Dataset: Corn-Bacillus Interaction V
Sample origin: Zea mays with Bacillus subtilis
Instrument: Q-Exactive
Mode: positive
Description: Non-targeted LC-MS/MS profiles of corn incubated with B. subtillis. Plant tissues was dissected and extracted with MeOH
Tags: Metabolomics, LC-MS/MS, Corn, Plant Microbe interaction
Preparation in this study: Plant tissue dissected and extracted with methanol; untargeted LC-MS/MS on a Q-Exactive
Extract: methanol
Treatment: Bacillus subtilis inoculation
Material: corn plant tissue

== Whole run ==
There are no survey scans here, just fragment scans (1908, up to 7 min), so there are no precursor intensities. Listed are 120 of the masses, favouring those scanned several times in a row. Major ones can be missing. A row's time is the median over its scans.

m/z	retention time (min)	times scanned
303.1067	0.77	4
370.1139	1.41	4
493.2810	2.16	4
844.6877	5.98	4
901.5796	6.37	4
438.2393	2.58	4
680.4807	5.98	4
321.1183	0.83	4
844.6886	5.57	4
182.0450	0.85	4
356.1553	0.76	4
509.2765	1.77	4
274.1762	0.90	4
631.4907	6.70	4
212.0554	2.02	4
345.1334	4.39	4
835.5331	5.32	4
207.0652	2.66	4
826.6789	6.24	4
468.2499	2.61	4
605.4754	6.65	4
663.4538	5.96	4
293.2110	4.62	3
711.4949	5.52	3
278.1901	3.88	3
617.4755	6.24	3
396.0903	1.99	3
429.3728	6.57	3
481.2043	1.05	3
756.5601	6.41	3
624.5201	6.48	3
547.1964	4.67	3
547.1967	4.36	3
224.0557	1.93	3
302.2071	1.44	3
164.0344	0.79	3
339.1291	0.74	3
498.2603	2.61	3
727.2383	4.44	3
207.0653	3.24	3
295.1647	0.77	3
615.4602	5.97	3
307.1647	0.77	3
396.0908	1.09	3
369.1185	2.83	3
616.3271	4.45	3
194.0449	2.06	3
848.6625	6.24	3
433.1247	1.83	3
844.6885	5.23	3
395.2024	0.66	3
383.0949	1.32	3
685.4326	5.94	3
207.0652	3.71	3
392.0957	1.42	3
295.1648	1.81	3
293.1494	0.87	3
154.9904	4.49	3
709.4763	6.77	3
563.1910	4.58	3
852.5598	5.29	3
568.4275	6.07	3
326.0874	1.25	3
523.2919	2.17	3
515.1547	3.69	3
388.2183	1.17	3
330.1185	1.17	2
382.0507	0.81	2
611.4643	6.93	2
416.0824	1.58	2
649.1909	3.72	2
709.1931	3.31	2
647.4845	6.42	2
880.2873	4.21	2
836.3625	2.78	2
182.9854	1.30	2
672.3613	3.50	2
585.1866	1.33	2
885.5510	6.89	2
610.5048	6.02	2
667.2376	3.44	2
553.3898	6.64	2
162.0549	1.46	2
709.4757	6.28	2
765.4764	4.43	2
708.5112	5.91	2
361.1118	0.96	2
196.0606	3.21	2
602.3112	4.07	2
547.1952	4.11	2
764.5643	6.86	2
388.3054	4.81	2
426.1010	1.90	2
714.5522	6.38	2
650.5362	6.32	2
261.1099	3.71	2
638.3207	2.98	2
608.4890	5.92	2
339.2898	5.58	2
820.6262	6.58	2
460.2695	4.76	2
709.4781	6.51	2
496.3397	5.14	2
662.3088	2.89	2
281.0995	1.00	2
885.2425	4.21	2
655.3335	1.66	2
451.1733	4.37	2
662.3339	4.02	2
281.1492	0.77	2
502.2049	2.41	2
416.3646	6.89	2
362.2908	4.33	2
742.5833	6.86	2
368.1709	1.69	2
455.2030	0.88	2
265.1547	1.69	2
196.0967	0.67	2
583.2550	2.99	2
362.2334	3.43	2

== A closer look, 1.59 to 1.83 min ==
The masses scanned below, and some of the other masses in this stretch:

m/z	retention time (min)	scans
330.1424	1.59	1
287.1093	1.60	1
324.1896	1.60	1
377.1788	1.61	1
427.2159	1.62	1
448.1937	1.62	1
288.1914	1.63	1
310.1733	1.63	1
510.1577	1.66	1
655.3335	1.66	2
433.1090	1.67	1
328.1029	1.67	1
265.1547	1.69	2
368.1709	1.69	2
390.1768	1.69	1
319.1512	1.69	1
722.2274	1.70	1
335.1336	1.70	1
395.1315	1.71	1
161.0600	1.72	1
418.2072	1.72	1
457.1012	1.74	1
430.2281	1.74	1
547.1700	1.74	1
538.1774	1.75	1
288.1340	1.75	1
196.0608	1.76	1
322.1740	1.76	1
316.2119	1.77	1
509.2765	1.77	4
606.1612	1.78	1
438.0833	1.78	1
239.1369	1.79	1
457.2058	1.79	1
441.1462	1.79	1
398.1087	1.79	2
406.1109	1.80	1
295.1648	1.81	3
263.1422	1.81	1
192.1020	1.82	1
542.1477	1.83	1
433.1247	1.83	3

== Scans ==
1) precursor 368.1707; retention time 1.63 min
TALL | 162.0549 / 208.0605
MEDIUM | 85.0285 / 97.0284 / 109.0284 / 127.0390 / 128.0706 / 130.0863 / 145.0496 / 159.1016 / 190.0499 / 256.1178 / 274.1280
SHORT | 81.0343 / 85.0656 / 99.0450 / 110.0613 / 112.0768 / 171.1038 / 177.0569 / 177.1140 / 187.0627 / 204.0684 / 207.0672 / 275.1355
Tentative formulas, best first: C18H26NO7+, score 0.83. Under C18H26NO7+: peaks explained: 274.1280 C12H20NO6+, 256.1178 C12H18NO5+, 208.0605 C10H10NO4+, 190.0499 C10H8NO3+, 162.0549 C9H8NO2+, 159.1016 C8H15O3+, 145.0496 C6H9O4+, 127.0390 C6H7O3+, 109.0284 C6H5O2+, 99.0450 C5H7O2+, 97.0284 C5H5O2+, 85.0656 C5H9O+, 85.0285 C4H5O2+, 81.0343 C5H5O+.

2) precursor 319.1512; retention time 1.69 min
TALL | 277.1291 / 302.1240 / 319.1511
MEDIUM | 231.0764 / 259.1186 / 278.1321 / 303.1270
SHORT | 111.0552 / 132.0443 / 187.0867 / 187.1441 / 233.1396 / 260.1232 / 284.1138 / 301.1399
Ion formula probably C14H19N6O3+. (p = 0.77).
Peaks:
319.1511 C14H19N6O3+ precursor
302.1240 C14H16N5O3+ loss of NH3
284.1138 C14H14N5O2+ loss of H2O + NH3
277.1291 C13H17N4O3+ loss of CH2N2
259.1186 C13H15N4O2+ loss of CH4N2O
233.1396 C12H17N4O+ loss of C2H2N2O2
231.0764 C12H11N2O3+ loss of C2H8N4

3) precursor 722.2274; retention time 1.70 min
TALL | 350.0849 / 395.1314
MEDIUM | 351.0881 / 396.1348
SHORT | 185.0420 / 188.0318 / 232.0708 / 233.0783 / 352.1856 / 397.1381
Ion formula probably C31H41NNaO17+. (p = 0.77).
Peaks:
395.1314 C17H24NaO9+
350.0849 C14H17NNaO8+
233.0783 C11H14NaO4+
188.0318 C8H7NNaO3+
185.0420 C6H10NaO5+

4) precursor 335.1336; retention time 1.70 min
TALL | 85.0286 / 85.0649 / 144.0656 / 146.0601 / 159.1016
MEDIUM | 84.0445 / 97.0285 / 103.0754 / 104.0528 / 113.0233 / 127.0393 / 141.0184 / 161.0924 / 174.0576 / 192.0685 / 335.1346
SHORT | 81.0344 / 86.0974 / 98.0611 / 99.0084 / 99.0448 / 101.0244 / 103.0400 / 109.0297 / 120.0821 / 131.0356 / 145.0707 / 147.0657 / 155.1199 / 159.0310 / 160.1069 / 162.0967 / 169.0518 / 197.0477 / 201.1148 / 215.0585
Ion C14H23O9+, likely [M+H-H2O]+ of C14H24O10; structure open. This scan alone may not settle the call. (p = 0.77).
Peaks:
335.1346 C14H23O9+ precursor
159.1016 C8H15O3+
141.0184 C6H5O4+
127.0393 C6H7O3+
113.0233 C5H5O3+
103.0754 C5H11O2+
103.0400 C4H7O3+
99.0448 C5H7O2+
97.0285 C5H5O2+
85.0649 C5H9O+
85.0286 C4H5O2+
81.0344 C5H5O+

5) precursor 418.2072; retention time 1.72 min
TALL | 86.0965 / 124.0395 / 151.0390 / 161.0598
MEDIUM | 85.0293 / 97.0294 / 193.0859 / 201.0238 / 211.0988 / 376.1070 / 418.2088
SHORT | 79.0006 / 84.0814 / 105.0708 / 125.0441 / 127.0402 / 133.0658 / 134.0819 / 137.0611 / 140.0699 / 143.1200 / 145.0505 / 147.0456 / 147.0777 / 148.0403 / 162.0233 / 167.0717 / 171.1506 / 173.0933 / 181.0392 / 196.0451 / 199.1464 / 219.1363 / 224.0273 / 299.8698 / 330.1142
Low-mass fragments fit 134.0819 C5H12NO3+, 124.0395 C6H6NO2+, 105.0708 C8H9+, 86.0965 C5H12N+, 84.0814 C5H10N+. Commonly read as 86.0965 (leucine or isoleucine immonium), though other structures fit.

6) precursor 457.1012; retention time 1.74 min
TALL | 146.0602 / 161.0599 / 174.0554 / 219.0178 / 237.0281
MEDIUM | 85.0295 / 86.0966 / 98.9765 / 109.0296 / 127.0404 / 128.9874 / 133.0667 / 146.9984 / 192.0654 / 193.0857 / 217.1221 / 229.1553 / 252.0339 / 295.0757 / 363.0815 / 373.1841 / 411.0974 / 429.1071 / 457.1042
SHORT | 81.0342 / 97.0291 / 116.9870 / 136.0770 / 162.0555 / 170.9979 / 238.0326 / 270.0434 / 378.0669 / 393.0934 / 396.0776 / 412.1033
Probably not a sample metabolite as such: calcium adduct ion, CaC17H22N4O7Na+. (p = 0.53)

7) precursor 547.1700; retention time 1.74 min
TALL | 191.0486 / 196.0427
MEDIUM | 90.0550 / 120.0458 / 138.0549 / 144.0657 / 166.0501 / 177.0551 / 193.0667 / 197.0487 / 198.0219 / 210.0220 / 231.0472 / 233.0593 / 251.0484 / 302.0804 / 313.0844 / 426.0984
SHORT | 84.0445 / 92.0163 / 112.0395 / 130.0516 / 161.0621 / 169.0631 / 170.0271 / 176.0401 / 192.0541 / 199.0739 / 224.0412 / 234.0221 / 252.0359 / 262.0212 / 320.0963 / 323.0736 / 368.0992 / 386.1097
Ion formula probably C21H31N4O11S+. (p = 0.63).
Peaks:
313.0844 C13H17N2O5S+
252.0359 C7H10NO9+
234.0221 C11H8NO3S+
224.0412 C6H10NO8+
210.0220 C9H8NO3S+
198.0219 C8H8NO3S+
196.0427 C9H10NO2S+
193.0667 C9H11N3S+•
177.0551 C10H9O3+
170.0271 C7H8NO2S+
166.0501 C8H8NO3+
144.0657 C6H10NO3+
138.0549 C7H8NO2+
112.0395 C5H6NO2+
92.0163 C2H6NOS+
90.0550 C3H8NO2+
84.0445 C4H6NO+

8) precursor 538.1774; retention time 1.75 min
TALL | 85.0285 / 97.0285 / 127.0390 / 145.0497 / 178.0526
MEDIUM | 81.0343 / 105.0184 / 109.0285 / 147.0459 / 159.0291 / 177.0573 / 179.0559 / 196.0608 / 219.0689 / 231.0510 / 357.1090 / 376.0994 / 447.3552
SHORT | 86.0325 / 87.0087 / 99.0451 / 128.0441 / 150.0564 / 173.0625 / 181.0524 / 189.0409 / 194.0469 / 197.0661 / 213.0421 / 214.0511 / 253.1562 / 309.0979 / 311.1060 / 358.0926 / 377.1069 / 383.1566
Composition C21H32NO15+; not identified further. (p = 0.99).
Peaks:
383.1566 C15H27O11+
376.0994 C15H20O11+•
358.0926 C18H16NO7+
309.0979 C15H17O7+
231.0510 C9H11O7+
219.0689 C15H9NO+•
196.0608 C9H10NO4+
177.0573 C13H7N+•
159.0291 C6H7O5+
145.0497 C6H9O4+
127.0390 C6H7O3+
109.0285 C6H5O2+
105.0184 C3H5O4+
99.0451 C5H7O2+
97.0285 C5H5O2+
87.0087 C3H3O3+
85.0285 C4H5O2+
81.0343 C5H5O+

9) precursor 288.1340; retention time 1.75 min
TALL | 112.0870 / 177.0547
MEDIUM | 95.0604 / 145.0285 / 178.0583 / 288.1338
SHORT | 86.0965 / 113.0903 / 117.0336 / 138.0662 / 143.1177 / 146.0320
Composition C15H18N3O3+; not identified further. (p = 0.99).
Peaks:
288.1338 C15H18N3O3+ precursor
177.0547 C10H9O3+
145.0285 C9H5O2+
138.0662 C6H8N3O+
112.0870 C5H10N3+
95.0604 C5H7N2+
86.0965 C5H12N+

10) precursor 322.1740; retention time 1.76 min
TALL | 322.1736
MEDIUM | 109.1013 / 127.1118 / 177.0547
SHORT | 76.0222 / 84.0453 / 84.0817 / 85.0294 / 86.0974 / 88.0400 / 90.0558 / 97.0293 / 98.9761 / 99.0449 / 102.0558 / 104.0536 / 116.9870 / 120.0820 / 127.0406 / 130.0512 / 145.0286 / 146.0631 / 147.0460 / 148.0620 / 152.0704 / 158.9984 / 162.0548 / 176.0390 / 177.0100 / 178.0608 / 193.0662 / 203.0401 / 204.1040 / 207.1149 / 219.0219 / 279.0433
Ion C14H25N3NaO4+, likely [M+Na]+ of C14H25N3O4; structure open. Another ion of the same compound would help confirm this. (p = 0.90).
Peaks:
322.1736 C14H25N3NaO4+ precursor
177.0547 C10H9O3+
162.0548 C9H8NO2+
152.0704 C8H10NO2+
145.0286 C9H5O2+
127.1118 C8H15O+
109.1013 C8H13+
102.0558 C4H8NO2+
97.0293 C5H5O2+
86.0974 C5H12N+
85.0294 C4H5O2+
84.0817 C5H10N+
84.0453 C4H6NO+

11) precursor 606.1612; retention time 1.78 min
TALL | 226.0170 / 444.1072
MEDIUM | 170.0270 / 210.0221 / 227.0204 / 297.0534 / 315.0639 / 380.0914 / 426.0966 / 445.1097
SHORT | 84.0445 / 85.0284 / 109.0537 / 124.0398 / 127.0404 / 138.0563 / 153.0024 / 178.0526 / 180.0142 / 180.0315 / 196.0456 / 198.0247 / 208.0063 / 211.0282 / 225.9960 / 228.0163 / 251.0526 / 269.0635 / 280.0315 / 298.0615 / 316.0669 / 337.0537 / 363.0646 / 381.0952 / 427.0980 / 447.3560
Ion formula probably C23H32N3O14S+. (p = 0.72).
Peaks:
444.1072 C17H22N3O9S+
426.0966 C17H20N3O8S+
380.0914 C16H18N3O6S+
363.0646 C16H15N2O6S+
251.0526 C16H11OS+
226.0170 C9H8NO4S+
210.0221 C9H8NO3S+
208.0063 C9H6NO3S+
198.0247 C4H8NO8+
170.0270 C7H8NO2S+
124.0398 C6H6NO2+
85.0284 C4H5O2+
84.0445 C4H6NO+

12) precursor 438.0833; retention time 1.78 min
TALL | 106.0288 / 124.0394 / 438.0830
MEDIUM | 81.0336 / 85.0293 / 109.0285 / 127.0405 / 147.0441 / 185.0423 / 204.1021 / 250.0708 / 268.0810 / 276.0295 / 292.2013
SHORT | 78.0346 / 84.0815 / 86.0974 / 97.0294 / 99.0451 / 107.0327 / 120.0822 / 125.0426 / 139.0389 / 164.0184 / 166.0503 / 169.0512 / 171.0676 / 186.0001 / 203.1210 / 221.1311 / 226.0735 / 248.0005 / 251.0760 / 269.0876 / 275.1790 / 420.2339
Precursor loses C6H10O5 to 276.0295. Low-mass fragments fit 124.0394 C6H6NO2+, 109.0285 C6H5O2+, 81.0336 C5H5O+.

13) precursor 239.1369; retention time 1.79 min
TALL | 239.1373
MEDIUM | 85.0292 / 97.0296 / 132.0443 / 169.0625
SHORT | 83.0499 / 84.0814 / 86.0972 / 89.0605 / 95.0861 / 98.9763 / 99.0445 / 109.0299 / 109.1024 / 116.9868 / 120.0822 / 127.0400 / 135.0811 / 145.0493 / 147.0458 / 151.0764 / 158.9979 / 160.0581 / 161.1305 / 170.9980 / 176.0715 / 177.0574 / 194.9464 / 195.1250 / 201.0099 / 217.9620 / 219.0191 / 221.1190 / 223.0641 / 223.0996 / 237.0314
Low-mass fragments fit 99.0445 C5H7O2+, 95.0861 C7H11+, 89.0605 C4H9O2+, 86.0972 C5H12N+, 85.0292 C4H5O2+, 84.0814 C5H10N+, 83.0499 C5H7O+. Commonly read as 89.0605 (polyethylene glycol unit), 84.0814 (lysine or pipecolate immonium), though other structures fit.

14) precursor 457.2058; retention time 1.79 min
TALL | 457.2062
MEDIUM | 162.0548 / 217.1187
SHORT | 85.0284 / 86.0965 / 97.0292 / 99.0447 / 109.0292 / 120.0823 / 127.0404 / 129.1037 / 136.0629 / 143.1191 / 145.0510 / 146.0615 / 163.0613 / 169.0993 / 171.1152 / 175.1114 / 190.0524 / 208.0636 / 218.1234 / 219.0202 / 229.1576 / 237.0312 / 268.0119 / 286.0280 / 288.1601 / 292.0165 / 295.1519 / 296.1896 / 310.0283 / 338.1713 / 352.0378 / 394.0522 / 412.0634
Precursor loses C6H10O5 to 295.1519. Low-mass fragments fit 109.0292 C6H5O2+, 99.0447 C5H7O2+, 97.0292 C5H5O2+, 86.0965 C5H12N+, 85.0284 C4H5O2+. Commonly read as 86.0965 (leucine or isoleucine immonium), though other structures fit.

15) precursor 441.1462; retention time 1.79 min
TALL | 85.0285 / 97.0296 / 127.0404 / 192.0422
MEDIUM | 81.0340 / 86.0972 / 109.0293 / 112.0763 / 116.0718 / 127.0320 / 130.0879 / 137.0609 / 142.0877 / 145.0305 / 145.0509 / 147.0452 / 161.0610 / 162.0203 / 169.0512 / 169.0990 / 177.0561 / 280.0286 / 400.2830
Low-mass fragments fit 112.0763 C6H10NO+, 109.0293 C6H5O2+, 86.0972 C5H12N+, 85.0285 C4H5O2+, 81.0340 C5H5O+. Commonly read as 86.0972 (leucine or isoleucine immonium), though other structures fit.

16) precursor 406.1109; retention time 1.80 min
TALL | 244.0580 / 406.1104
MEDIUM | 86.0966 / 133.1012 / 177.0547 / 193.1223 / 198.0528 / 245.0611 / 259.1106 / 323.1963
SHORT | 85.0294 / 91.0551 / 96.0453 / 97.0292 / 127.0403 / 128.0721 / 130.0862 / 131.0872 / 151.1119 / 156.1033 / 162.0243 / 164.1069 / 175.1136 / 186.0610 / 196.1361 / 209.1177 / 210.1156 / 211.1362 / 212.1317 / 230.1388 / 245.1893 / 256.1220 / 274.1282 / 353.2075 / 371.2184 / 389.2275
Precursor loses C6H10O5 to 244.0580. Low-mass fragments fit 133.1012 C10H13+, 86.0966 C5H12N+.

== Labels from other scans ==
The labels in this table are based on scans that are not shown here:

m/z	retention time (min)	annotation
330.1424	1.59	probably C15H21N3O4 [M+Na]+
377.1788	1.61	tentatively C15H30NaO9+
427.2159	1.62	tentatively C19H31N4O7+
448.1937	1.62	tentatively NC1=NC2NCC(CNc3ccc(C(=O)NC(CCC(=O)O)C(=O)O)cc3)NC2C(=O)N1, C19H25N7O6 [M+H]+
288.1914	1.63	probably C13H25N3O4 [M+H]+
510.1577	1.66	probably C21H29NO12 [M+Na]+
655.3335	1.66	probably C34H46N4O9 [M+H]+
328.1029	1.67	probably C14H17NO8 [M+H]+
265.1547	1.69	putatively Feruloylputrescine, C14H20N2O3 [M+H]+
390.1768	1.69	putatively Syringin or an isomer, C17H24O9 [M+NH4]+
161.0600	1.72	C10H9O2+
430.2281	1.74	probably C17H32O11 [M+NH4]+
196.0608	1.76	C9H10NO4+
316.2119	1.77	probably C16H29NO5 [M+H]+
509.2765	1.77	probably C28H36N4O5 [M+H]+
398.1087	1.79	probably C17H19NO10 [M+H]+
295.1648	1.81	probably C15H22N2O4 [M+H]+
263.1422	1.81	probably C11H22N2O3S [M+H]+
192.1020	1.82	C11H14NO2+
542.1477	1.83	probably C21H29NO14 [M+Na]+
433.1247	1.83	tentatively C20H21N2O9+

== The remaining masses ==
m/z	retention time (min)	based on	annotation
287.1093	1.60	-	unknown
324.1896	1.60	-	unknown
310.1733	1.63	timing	probably [M+Na]+ of the molecule that gives 288.1914 (C13H25N3O4)
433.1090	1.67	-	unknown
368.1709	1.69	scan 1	unknown
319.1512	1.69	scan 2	tentatively C14H19N6O3+
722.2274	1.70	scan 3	tentatively C31H41NNaO17+
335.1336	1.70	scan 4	probably C14H24O10 [M+H-H2O]+
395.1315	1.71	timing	probably [M+Na]+ of the molecule that gives 390.1768 (putatively Syringin or an isomer)
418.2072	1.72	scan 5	unknown
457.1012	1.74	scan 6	probably a calcium adduct ion
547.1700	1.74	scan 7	tentatively C21H31N4O11S+
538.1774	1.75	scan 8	C21H32NO15+
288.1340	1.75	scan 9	C15H18N3O3+
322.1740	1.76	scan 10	probably C14H25N3O4 [M+Na]+
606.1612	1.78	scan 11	tentatively C23H32N3O14S+
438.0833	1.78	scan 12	unknown
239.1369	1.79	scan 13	unknown
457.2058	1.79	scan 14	unknown
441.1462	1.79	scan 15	unknown
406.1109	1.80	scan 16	unknown

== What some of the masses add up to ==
- At 1.63 min, 2 masses probably come from one molecule, C13H25N3O4: 288.1914 [M+H]+ and 310.1733 [M+Na]+.
- At 1.69 min, 2 masses probably come from one molecule, putatively Syringin or an isomer (C17H24O9): 390.1768 [M+NH4]+ and 395.1315 [M+Na]+.